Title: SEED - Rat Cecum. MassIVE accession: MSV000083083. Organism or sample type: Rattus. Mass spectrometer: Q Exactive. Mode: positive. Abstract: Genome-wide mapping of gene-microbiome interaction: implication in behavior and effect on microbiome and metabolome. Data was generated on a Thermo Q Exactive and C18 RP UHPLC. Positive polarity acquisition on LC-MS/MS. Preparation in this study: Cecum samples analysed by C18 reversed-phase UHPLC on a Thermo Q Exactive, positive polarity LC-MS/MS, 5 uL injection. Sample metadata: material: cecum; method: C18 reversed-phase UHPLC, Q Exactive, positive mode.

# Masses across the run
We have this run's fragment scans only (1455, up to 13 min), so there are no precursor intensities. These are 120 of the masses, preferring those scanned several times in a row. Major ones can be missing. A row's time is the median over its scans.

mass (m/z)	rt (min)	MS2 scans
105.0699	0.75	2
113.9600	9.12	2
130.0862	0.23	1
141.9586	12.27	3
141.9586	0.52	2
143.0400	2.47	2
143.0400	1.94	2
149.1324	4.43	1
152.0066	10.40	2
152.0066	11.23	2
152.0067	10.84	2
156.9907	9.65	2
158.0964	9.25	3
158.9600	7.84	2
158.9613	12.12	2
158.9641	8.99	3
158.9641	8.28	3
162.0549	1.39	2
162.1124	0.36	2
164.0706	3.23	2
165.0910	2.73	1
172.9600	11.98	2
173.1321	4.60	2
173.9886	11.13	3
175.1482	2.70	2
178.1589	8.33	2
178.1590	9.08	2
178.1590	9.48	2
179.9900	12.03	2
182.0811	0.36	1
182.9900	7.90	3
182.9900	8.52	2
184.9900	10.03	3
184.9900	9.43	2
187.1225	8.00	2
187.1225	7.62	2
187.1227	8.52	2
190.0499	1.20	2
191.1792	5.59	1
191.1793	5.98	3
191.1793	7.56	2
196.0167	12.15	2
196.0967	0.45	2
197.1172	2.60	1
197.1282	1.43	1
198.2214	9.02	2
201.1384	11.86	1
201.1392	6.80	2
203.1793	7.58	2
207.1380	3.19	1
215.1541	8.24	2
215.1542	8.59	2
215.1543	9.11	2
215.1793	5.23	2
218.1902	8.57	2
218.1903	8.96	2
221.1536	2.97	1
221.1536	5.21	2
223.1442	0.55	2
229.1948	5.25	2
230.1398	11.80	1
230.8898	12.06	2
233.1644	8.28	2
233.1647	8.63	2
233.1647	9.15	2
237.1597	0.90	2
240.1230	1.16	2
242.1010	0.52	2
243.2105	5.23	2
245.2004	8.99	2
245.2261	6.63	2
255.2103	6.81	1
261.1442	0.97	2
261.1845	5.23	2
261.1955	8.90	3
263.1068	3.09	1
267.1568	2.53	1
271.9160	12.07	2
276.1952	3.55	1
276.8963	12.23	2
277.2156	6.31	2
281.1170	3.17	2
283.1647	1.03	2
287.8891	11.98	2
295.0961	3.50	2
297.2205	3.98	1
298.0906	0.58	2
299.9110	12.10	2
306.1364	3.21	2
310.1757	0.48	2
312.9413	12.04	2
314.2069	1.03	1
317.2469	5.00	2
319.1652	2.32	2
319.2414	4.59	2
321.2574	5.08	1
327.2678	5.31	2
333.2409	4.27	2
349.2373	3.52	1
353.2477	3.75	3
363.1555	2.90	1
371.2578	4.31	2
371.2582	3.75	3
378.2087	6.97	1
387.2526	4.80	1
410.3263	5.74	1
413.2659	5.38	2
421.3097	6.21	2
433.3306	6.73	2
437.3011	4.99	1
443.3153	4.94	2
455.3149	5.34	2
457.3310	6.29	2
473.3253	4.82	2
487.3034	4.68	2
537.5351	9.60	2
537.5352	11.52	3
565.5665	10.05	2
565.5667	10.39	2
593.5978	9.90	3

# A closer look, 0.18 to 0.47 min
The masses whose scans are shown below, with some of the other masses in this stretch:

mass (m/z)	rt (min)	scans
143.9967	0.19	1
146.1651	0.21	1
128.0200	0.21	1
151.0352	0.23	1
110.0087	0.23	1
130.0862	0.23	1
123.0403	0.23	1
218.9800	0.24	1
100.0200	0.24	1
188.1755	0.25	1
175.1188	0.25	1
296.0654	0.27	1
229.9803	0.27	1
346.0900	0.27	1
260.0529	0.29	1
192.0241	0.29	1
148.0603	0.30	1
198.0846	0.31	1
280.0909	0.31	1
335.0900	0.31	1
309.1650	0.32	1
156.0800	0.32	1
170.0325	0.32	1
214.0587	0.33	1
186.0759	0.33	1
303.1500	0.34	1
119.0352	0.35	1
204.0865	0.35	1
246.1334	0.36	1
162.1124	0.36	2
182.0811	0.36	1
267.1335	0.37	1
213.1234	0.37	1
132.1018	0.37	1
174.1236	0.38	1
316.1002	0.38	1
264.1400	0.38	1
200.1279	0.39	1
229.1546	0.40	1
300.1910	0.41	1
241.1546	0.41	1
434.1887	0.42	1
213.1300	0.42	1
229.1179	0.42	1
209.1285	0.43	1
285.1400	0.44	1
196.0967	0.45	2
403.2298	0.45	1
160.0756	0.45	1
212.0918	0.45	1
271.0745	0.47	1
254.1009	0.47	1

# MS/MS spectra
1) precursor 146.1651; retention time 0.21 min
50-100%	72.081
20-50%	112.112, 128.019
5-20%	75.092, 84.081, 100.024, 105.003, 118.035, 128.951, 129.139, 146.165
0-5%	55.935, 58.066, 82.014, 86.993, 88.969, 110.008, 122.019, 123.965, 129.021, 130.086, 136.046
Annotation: [M+H]+ of C7H19N3: spermidine, NCCCCNCCCN. (p = 0.93). Likely class: Organonitrogen compounds.
Structure candidates for C7H19N3 [M+H]+, most likely first: 0.93 spermidine, NCCCCNCCCN; 0.07 not listed
Peak formulas, by exact mass: 58.066 C3H8N+ (loss of C4H12N2); 72.081 C4H10N+ from *CCCCN; 75.092 C3H11N2+ (loss of C4H9N); 129.139 C7H17N2+ (loss of NH3); 146.165 precursor

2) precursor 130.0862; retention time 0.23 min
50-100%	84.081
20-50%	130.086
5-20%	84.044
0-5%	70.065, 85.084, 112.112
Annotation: Ion formula C6H12NO2+; adduct and structure open. (p = 1.00).
Peak formulas, by exact mass: 70.065 C4H8N+ (loss of C2H4O2); 84.044 C4H6NO+ (loss of C2H6O); 84.081 C5H10N+ (loss of CH2O2); 130.086 precursor

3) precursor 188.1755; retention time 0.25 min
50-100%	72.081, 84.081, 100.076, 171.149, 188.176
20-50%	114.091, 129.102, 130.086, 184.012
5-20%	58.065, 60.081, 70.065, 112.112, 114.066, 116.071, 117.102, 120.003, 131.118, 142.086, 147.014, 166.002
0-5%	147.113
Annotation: Neutral formula C9H21N3O ([M+H]+); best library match N1-Acetylspermidine, SMILES CC(=O)NCCCNCCCCN. Class: Organic acids and derivatives > Carboximidic acids and derivatives.
Peak formulas, by exact mass: 58.065 C3H8N+; 60.081 C3H10N+; 70.065 C4H8N+; 72.081 C4H10N+ from *CCCCN; 84.081 C5H10N+; 100.076 C5H10NO+ from *CCCNC(C)=O; 112.112 C7H14N+ (loss of C2H8N2O); 114.091 C6H12NO+ (loss of C3H10N2); 117.102 C5H13N2O+ from *NCCCNC(C)=O; 129.102 C6H13N2O+ from *CNCCCNC(C)=O; 131.118 C6H15N2O+ from *CNCCCNC(C)=O; 171.149 C9H19N2O+ (loss of NH3); 188.176 precursor

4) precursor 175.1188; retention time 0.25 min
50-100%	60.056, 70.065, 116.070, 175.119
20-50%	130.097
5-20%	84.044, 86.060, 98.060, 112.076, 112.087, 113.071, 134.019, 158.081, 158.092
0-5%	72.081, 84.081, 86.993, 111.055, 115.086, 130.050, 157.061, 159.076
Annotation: Formula C6H14N4O2, ion [M+H]+. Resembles Arginine (C(CCC(N)C(=O)O)NC(=N)N) but not peak for peak; possibly an isomer. Belongs to Organic acids and derivatives > Carboxylic acids and derivatives.
Peak formulas, by exact mass: 70.065 C4H8N+; 72.081 C4H10N+; 98.060 C5H8NO+ (loss of CH7N3O); 112.087 C5H10N3+ (loss of CH5NO2); 113.071 C5H9N2O+ (loss of CH6N2O); 115.086 C5H11N2O+ (loss of CH4N2O); 116.070 C5H10NO2+ (loss of CH5N3); 130.097 C5H12N3O+ (loss of CH3NO); 158.092 C6H12N3O2+ (loss of NH3); 175.119 precursor

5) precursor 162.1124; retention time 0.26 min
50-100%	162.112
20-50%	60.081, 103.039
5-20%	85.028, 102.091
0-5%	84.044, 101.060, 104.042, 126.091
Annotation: Ion formula C7H16NO3+; adduct and structure open. (p = 1.00).
Peak formulas, by exact mass: 60.081 C3H10N+; 85.028 C4H5O2+; 102.091 C5H12NO+ (loss of C2H4O2); 103.039 C4H7O3+ (loss of C3H9N); 162.112 precursor

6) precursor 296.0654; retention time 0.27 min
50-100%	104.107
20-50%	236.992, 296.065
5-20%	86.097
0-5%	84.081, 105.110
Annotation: [M+K]+ of C8H20NO6P: Glycero-3-phosphocholine, C[N+](C)(C)CCOP(=O)([O-])OCC(O)CO. (p = 0.95). Likely class: Glycerophospholipids.
Structure candidates for C8H20NO6P [M+K]+, most likely first: 0.95 Glycero-3-phosphocholine, C[N+](C)(C)CCOP(=O)([O-])OCC(O)CO; 0.05 not listed
Peak formulas, by exact mass: 86.097 C5H12N+; 104.107 C5H14NO+ choline; 236.992 C5H11KO6P+ from *CCOP(=O)([O-])OCC(O)CO; 296.065 precursor

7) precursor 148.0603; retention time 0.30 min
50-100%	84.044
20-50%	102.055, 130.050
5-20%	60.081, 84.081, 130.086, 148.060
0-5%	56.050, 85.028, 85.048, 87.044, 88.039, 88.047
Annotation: [M+H]+ of glutamic acid (C5H9NO4); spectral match. C(CC(N)C(=O)O)C(=O)O.
Peak formulas, by exact mass: 56.050 C3H6N+ (loss of C2H4O4); 84.044 C4H6NO+ (loss of CH2O2 + H2O); 85.028 C4H5O2+ (loss of CH5NO2); 102.055 C4H8NO2+ (loss of CH2O2); 130.050 C5H8NO3+ (loss of H2O); 148.060 precursor

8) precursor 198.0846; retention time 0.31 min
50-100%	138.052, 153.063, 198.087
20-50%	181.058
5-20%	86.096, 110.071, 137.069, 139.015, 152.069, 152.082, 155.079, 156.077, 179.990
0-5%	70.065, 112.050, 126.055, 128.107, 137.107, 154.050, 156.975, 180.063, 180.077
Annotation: Formula C6H13N3O3, ion [M+Na]+. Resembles Citrulline (N=C(O)NCCCC(N)C(=O)O) but not peak for peak; possibly an isomer.
Peak formulas, by exact mass: 137.069 C5H10N2NaO+ (loss of CH3NO2); 138.052 C5H9NNaO2+ (loss of CH4N2O); 153.063 C5H10N2NaO2+ (loss of CH3NO); 155.079 C5H12N2NaO2+ (loss of HNCO); 181.058 C6H10N2NaO3+ (loss of NH3); 198.087 precursor

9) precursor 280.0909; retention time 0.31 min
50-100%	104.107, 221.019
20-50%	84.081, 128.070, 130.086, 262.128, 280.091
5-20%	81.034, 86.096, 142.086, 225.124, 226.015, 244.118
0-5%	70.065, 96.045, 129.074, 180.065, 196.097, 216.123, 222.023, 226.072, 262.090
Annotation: Elutes with scan 6, and the two masses fit one molecule, C8H20NO6P, as [M+K]+ there and [M+Na]+ here. Likely Glycero-3-phosphocholine, C[N+](C)(C)CCOP(=O)([O-])OCC(O)CO (C8H20NO6P, [M+Na]+). (p = 0.82). Likely class: Glycerophospholipids.
Structure candidates for C8H20NO6P [M+Na]+, most likely first: 0.82 Glycero-3-phosphocholine, C[N+](C)(C)CCOP(=O)([O-])OCC(O)CO; 0.18 not listed
Peak formulas, by exact mass: 81.034 C5H5O+; 84.081 C5H10N+; 86.096 C5H12N+; 104.107 C5H14NO+ choline; 128.070 C6H10NO2+; 130.086 C6H12NO2+; 142.086 C7H12NO2+; 221.019 C5H11NaO6P+ from *CCOP(=O)([O-])OCC(O)CO; 280.091 precursor

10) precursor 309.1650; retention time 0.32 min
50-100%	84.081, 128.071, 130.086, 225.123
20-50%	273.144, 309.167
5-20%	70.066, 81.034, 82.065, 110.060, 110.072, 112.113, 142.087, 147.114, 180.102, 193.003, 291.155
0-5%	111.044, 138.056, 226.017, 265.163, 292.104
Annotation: Level 3: C12H24N2O7 | [M+H]+ | fructosyl-lysine or isomer | C(O)(C(=O)CNCCCCC(N)C(=O)O)C(O)C(O)CO. Compound class: Organic acids and derivatives > Carboxylic acids and derivatives.
Peak formulas, by exact mass: 81.034 C5H5O+; 82.065 C5H8N+; 84.081 C5H10N+; 110.060 C6H8NO+; 111.044 C6H7O2+; 128.071 C6H10NO2+; 130.086 C6H12NO2+; 147.114 C6H15N2O2+; 180.102 C10H14NO2+; 225.123 C11H17N2O3+; 273.144 C12H21N2O5+ (loss of 2 H2O); 291.155 C12H23N2O6+ (loss of H2O); 309.167 precursor

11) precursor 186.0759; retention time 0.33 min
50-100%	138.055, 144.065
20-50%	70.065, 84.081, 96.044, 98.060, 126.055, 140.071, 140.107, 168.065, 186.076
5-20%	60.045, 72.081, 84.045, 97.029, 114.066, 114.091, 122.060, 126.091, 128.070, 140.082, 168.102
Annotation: Ion formula C8H12NO4+; adduct and structure open. (p = 1.00).
Peak formulas, by exact mass: 60.045 C2H6NO+; 70.065 C4H8N+; 72.081 C4H10N+; 84.045 C4H6NO+; 84.081 C5H10N+; 96.044 C5H6NO+ (loss of C3H6O3); 97.029 C5H5O2+ (loss of C3H7NO2); 98.060 C5H8NO+ (loss of C3H4O3); 114.091 C6H12NO+ (loss of C2O3); 122.060 C7H8NO+ (loss of CH2O2 + H2O); 126.055 C6H8NO2+ (loss of C2H4O2); 128.070 C6H10NO2+ (loss of C2H2O2); 138.055 C7H8NO2+ (loss of CH4O2); 140.071 C7H10NO2+ (loss of CH2O2); 144.065 C6H10NO3+ (loss of C2H2O); 168.065 C8H10NO3+ (loss of H2O); 186.076 precursor

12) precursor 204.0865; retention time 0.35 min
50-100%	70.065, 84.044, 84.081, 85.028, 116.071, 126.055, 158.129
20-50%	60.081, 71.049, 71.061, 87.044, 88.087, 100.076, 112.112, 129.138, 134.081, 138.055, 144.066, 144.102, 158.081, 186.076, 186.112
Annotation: Ion formula C8H14NO5+; adduct and structure open. (p = 0.99).
Peak formulas, by exact mass: 60.081 C3H10N+; 70.065 C4H8N+; 71.049 C4H7O+; 84.044 C4H6NO+; 84.081 C5H10N+; 85.028 C4H5O2+; 87.044 C4H7O2+; 100.076 C5H10NO+; 116.071 C5H10NO2+ (loss of C3H4O3); 126.055 C6H8NO2+ (loss of C2H6O3); 134.081 C5H12NO3+ (loss of C3H2O2); 138.055 C7H8NO2+; 144.066 C6H10NO3+ (loss of C2H4O2); 158.081 C7H12NO3+ (loss of CH2O2); 186.076 C8H12NO4+ (loss of H2O)

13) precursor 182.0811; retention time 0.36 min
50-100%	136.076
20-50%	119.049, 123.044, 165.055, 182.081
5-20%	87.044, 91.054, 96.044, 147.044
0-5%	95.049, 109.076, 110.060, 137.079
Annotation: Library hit: Tyrosine; C9H11NO3; [M+H]+; C(N)(Cc1ccc(O)cc1)C(=O)O.
Peak formulas, by exact mass: 91.054 C7H7+ (loss of C2H5NO3); 95.049 C6H7O+ (loss of C3H5NO2); 119.049 C8H7O+ (loss of CH5NO2); 123.044 C7H7O2+ (loss of C2H5NO); 136.076 C8H10NO+ (loss of CH2O2); 147.044 C9H7O2+ (loss of H2O + NH3); 165.055 C9H9O3+ (loss of NH3); 182.081 precursor

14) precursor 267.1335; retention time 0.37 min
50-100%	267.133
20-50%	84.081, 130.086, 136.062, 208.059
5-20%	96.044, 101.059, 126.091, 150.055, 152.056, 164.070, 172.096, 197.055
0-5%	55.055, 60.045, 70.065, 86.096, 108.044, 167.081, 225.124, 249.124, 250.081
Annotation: Ion formula C13H19N2O4+; adduct and structure open. This ion alone may not settle the call. (p = 0.95).
Peak formulas, by exact mass: 55.055 C4H7+; 60.045 C2H6NO+; 70.065 C4H8N+; 84.081 C5H10N+; 86.096 C5H12N+; 96.044 C5H6NO+; 101.059 C5H9O2+; 108.044 C6H6NO+; 126.091 C7H12NO+; 130.086 C6H12NO2+; 150.055 C8H8NO2+; 164.070 C9H10NO2+; 167.081 C8H11N2O2+; 172.096 C8H14NO3+ (loss of C5H5NO); 197.055 C8H9N2O4+ (loss of C5H10); 225.124 C11H17N2O3+ (loss of C2H2O); 249.124 C13H17N2O3+ (loss of H2O); 267.133 precursor

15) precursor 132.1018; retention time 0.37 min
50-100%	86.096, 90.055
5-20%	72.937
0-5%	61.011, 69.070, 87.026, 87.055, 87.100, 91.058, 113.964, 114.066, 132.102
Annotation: Ion C6H14NO2+, likely [M+H]+ of C6H13NO2; structure open. (p = 0.96). Likely class: Carboxylic acids and derivatives.
Structure candidates for C6H13NO2 [M+H]+, most likely first: 0.05 2-(propan-2-ylamino)propanoic acid, CC(C)NC(C)C(=O)O; 0.05 Leucine, CC(C)CC(N)C(=O)O; 0.90 not listed
Peak formulas, by exact mass: 86.096 C5H12N+ (loss of CH2O2); 90.055 C3H8NO2+ (loss of C3H6); 132.102 precursor

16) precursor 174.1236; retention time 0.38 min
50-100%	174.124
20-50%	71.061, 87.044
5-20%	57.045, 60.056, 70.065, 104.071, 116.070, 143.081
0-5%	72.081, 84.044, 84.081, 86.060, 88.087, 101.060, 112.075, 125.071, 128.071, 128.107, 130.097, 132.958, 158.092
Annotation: Ion C7H16N3O2+, likely [M+H]+ of C7H15N3O2; structure open. (p = 0.93). Likely class: Carboxylic acids and derivatives.
Structure candidates for C7H15N3O2 [M+H]+, most likely first: 0.21 CN=C(NC)NCCCC(=O)O (in silico); 0.79 not listed
Peak formulas, by exact mass: 57.045 C2H5N2+; 70.065 C4H8N+; 71.061 C3H7N2+; 72.081 C4H10N+; 84.044 C4H6NO+ (loss of C3H10N2O); 84.081 C5H10N+ (loss of C2H6N2O2); 86.060 C4H8NO+ (loss of C3H8N2O); 87.044 C4H7O2+ (loss of C3H9N3); 88.087 C3H10N3+ (loss of C4H6O2); 101.060 C5H9O2+ (loss of C2H7N3); 104.071 C4H10NO2+ (loss of C3H6N2); 112.075 C6H10NO+ (loss of CH6N2O); 116.070 C5H10NO2+ (loss of C2H6N2); 125.071 C6H9N2O+; 128.071 C6H10NO2+ (loss of CH6N2); 130.097 C5H12N3O+ (loss of C2H4O); 143.081 C6H11N2O2+ (loss of CH5N); 158.092 C6H12N3O2+ (loss of CH4); 174.124 precursor

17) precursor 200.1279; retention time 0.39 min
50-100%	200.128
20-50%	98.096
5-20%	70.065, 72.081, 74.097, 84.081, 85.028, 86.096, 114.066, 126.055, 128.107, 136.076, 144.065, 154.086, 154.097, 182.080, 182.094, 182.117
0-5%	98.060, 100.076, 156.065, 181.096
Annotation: Ion formula C10H18NO3+; adduct and structure open. (p = 0.99).
Peak formulas, by exact mass: 70.065 C4H8N+; 72.081 C4H10N+; 74.097 C4H12N+; 84.081 C5H10N+; 85.028 C4H5O2+; 86.096 C5H12N+; 98.060 C5H8NO+; 98.096 C6H12N+; 100.076 C5H10NO+; 126.055 C6H8NO2+ (loss of C4H10O); 128.107 C7H14NO+ (loss of C3H4O2); 136.076 C8H10NO+; 144.065 C6H10NO3+ (loss of C4H8); 154.086 C8H12NO2+ (loss of C2H6O); 156.065 C7H10NO3+ (loss of C3H8); 182.094 C10H14O3+•; 182.117 C10H16NO2+ (loss of H2O); 200.128 precursor

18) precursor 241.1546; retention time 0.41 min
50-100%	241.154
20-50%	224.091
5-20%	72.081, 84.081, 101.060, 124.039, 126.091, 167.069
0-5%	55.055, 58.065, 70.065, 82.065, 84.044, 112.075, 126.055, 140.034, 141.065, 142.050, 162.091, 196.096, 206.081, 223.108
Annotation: Best ion formula, uncertain: C12H21N2O3+. A better scan would help confirm this. (p = 0.77).
Peak formulas, by exact mass: 55.055 C4H7+; 58.065 C3H8N+; 70.065 C4H8N+; 72.081 C4H10N+; 82.065 C5H8N+; 84.044 C4H6NO+; 84.081 C5H10N+; 101.060 C5H9O2+; 112.075 C6H10NO+; 124.039 C6H6NO2+; 126.055 C6H8NO2+; 126.091 C7H12NO+; 140.034 C6H6NO3+; 141.065 C6H9N2O2+; 142.050 C6H8NO3+ (loss of C6H13N); 162.091 C10H12NO+; 167.069 C9H11O3+ (loss of C3H10N2); 196.096 C10H14NO3+ (loss of C2H7N); 241.154 precursor

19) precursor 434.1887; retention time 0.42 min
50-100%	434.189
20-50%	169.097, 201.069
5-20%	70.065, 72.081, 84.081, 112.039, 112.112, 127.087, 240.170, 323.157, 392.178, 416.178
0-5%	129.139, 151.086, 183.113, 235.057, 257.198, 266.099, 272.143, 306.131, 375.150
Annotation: Ion C17H32N5O4S2+, likely [M+H]+ of C17H31N5O4S2; structure open. (p = 0.86).
Peak formulas, by exact mass: 70.065 C4H8N+; 72.081 C4H10N+; 84.081 C5H10N+; 112.039 C5H6NO2+; 112.112 C7H14N+; 127.087 C6H11N2O+; 129.139 C7H17N2+; 151.086 C8H11N2O+; 169.097 C8H13N2O2+; 183.113 C9H15N2O2+; 235.057 C8H15N2O2S2+; 240.170 C12H22N3O2+; 257.198 C12H25N4O2+; 266.099 C9H20N3O2S2+; 272.143 C12H22N3O2S+; 306.131 C12H24N3O2S2+; 323.157 C12H27N4O2S2+; 392.178 C15H30N5O3S2+ (loss of C2H2O); 416.178 C17H30N5O3S2+ (loss of H2O); 434.189 precursor

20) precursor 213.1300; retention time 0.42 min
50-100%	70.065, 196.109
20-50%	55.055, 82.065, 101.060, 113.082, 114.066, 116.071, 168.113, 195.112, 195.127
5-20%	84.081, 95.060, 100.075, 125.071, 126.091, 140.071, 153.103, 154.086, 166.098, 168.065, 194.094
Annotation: Fragments with one fitting formula: 100.075 C5H10NO+, 55.055 C4H7+.

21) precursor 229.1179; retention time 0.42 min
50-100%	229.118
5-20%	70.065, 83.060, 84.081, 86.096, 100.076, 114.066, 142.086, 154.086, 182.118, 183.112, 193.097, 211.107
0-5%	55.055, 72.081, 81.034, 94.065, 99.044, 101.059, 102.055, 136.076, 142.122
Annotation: Ion formula C10H17N2O4+; adduct and structure open. (p = 0.99).
Peak formulas, by exact mass: 55.055 C4H7+; 70.065 C4H8N+; 72.081 C4H10N+; 81.034 C5H5O+; 83.060 C4H7N2+; 84.081 C5H10N+; 86.096 C5H12N+; 94.065 C6H8N+; 99.044 C5H7O2+; 100.076 C5H10NO+; 101.059 C5H9O2+; 102.055 C4H8NO2+; 136.076 C8H10NO+ (loss of C2H7NO3); 142.086 C7H12NO2+ (loss of C3H5NO2); 142.122 C8H16NO+ (loss of C2HNO3); 154.086 C8H12NO2+ (loss of C2H5NO2); 183.112 C9H15N2O2+ (loss of CH2O2); 193.097 C10H13N2O2+ (loss of 2 H2O); 211.107 C10H15N2O3+ (loss of H2O); 229.118 precursor

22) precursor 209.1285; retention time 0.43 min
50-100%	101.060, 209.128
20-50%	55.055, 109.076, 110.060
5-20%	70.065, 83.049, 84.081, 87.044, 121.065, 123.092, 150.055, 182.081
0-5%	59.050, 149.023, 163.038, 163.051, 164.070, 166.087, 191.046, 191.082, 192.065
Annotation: Best ion formula, uncertain: C11H17N2O2+. (p = 0.84).
Peak formulas, by exact mass: 55.055 C4H7+; 59.050 C3H7O+; 70.065 C4H8N+; 83.049 C5H7O+; 84.081 C5H10N+; 87.044 C4H7O2+; 101.060 C5H9O2+; 109.076 C6H9N2+; 110.060 C6H8NO+ (loss of C5H9NO); 121.065 C8H9O+ (loss of C3H8N2O); 123.092 C7H11N2+ (loss of C4H6O2); 150.055 C8H8NO2+ (loss of C3H9N); 164.070 C9H10NO2+ (loss of C2H7N); 166.087 C9H12NO2+ (loss of C2H5N); 209.128 precursor

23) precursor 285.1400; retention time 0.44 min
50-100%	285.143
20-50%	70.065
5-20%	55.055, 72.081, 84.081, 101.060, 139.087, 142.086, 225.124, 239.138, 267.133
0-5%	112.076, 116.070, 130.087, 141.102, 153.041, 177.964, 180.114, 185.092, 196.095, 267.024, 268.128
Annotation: Fragments with one fitting formula: 142.086 C7H12NO2+, 141.102 C7H13N2O+, 130.087 C6H12NO2+, 116.070 C5H10NO2+, 112.076 C6H10NO+, 84.081 C5H10N+, 72.081 C4H10N+, 70.065 C4H8N+, 55.055 C4H7+. Often a marker: 84.081 (lysine or pipecolate immonium), 70.065 (proline immonium); isomers are possible.

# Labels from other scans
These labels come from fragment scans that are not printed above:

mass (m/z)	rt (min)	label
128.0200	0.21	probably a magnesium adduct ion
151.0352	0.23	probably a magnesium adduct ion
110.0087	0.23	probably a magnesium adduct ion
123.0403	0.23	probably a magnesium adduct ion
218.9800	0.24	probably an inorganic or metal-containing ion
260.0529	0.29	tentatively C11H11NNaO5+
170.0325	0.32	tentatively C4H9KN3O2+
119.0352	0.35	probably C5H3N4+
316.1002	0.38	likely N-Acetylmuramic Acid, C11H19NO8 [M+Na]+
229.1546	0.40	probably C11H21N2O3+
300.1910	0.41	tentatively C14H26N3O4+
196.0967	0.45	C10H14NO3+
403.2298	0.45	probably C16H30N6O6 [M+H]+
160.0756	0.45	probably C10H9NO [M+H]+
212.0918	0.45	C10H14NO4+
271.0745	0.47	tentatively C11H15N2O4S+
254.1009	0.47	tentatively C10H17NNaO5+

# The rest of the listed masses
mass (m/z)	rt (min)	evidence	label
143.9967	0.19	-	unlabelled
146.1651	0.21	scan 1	spermidine, C7H19N3 [M+H]+
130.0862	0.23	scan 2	C6H12NO2+
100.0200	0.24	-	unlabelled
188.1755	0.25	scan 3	putatively N1-Acetylspermidine, C9H21N3O [M+H]+
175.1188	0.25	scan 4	tentatively Arginine or an isomer, C6H14N4O2 [M+H]+
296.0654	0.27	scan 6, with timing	probably [M+K]+ of the molecule that gives 280.0909 (likely Glycero-3-phosphocholine)
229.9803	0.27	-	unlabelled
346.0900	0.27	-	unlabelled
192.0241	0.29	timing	probably [M+2Na-H]+ of the molecule that gives 148.0603 (putatively glutamic acid)
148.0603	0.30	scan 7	putatively glutamic acid, C5H9NO4 [M+H]+
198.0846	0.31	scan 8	tentatively Citrulline or an isomer, C6H13N3O3 [M+Na]+
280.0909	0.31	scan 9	likely Glycero-3-phosphocholine, C8H20NO6P [M+Na]+
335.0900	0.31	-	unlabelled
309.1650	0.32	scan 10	tentatively fructosyl-lysine or an isomer, C12H24N2O7 [M+H]+
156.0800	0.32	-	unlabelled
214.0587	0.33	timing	probably [M+K]+ of the molecule that gives 198.0846 (tentatively Citrulline or an isomer)
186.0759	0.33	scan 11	C8H12NO4+
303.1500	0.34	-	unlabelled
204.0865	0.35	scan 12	C8H14NO5+
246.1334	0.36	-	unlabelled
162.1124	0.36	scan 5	C7H16NO3+
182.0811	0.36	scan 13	putatively Tyrosine, C9H11NO3 [M+H]+
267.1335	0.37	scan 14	probably C13H19N2O4+
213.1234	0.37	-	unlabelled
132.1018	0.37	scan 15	probably C6H13NO2 [M+H]+
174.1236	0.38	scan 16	probably C7H15N3O2 [M+H]+
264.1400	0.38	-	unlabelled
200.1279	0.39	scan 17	C10H18NO3+
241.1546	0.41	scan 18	tentatively C12H21N2O3+
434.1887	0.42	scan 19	probably C17H31N5O4S2 [M+H]+
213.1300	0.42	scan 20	unlabelled
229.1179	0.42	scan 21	C10H17N2O4+
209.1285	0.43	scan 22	tentatively C11H17N2O2+
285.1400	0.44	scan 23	unlabelled

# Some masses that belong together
- At 0.30 min, 2 masses probably come from one molecule, putatively glutamic acid (C5H9NO4): 148.0603 [M+H]+ and 192.0241 [M+2Na-H]+.
- At 0.31 min, 2 masses probably come from one molecule, tentatively Citrulline or an isomer (C6H13N3O3): 198.0846 [M+Na]+ and 214.0587 [M+K]+.
- At 0.31 min, 2 masses probably come from one molecule, likely Glycero-3-phosphocholine (C8H20NO6P): 280.0909 [M+Na]+ and 296.0654 [M+K]+.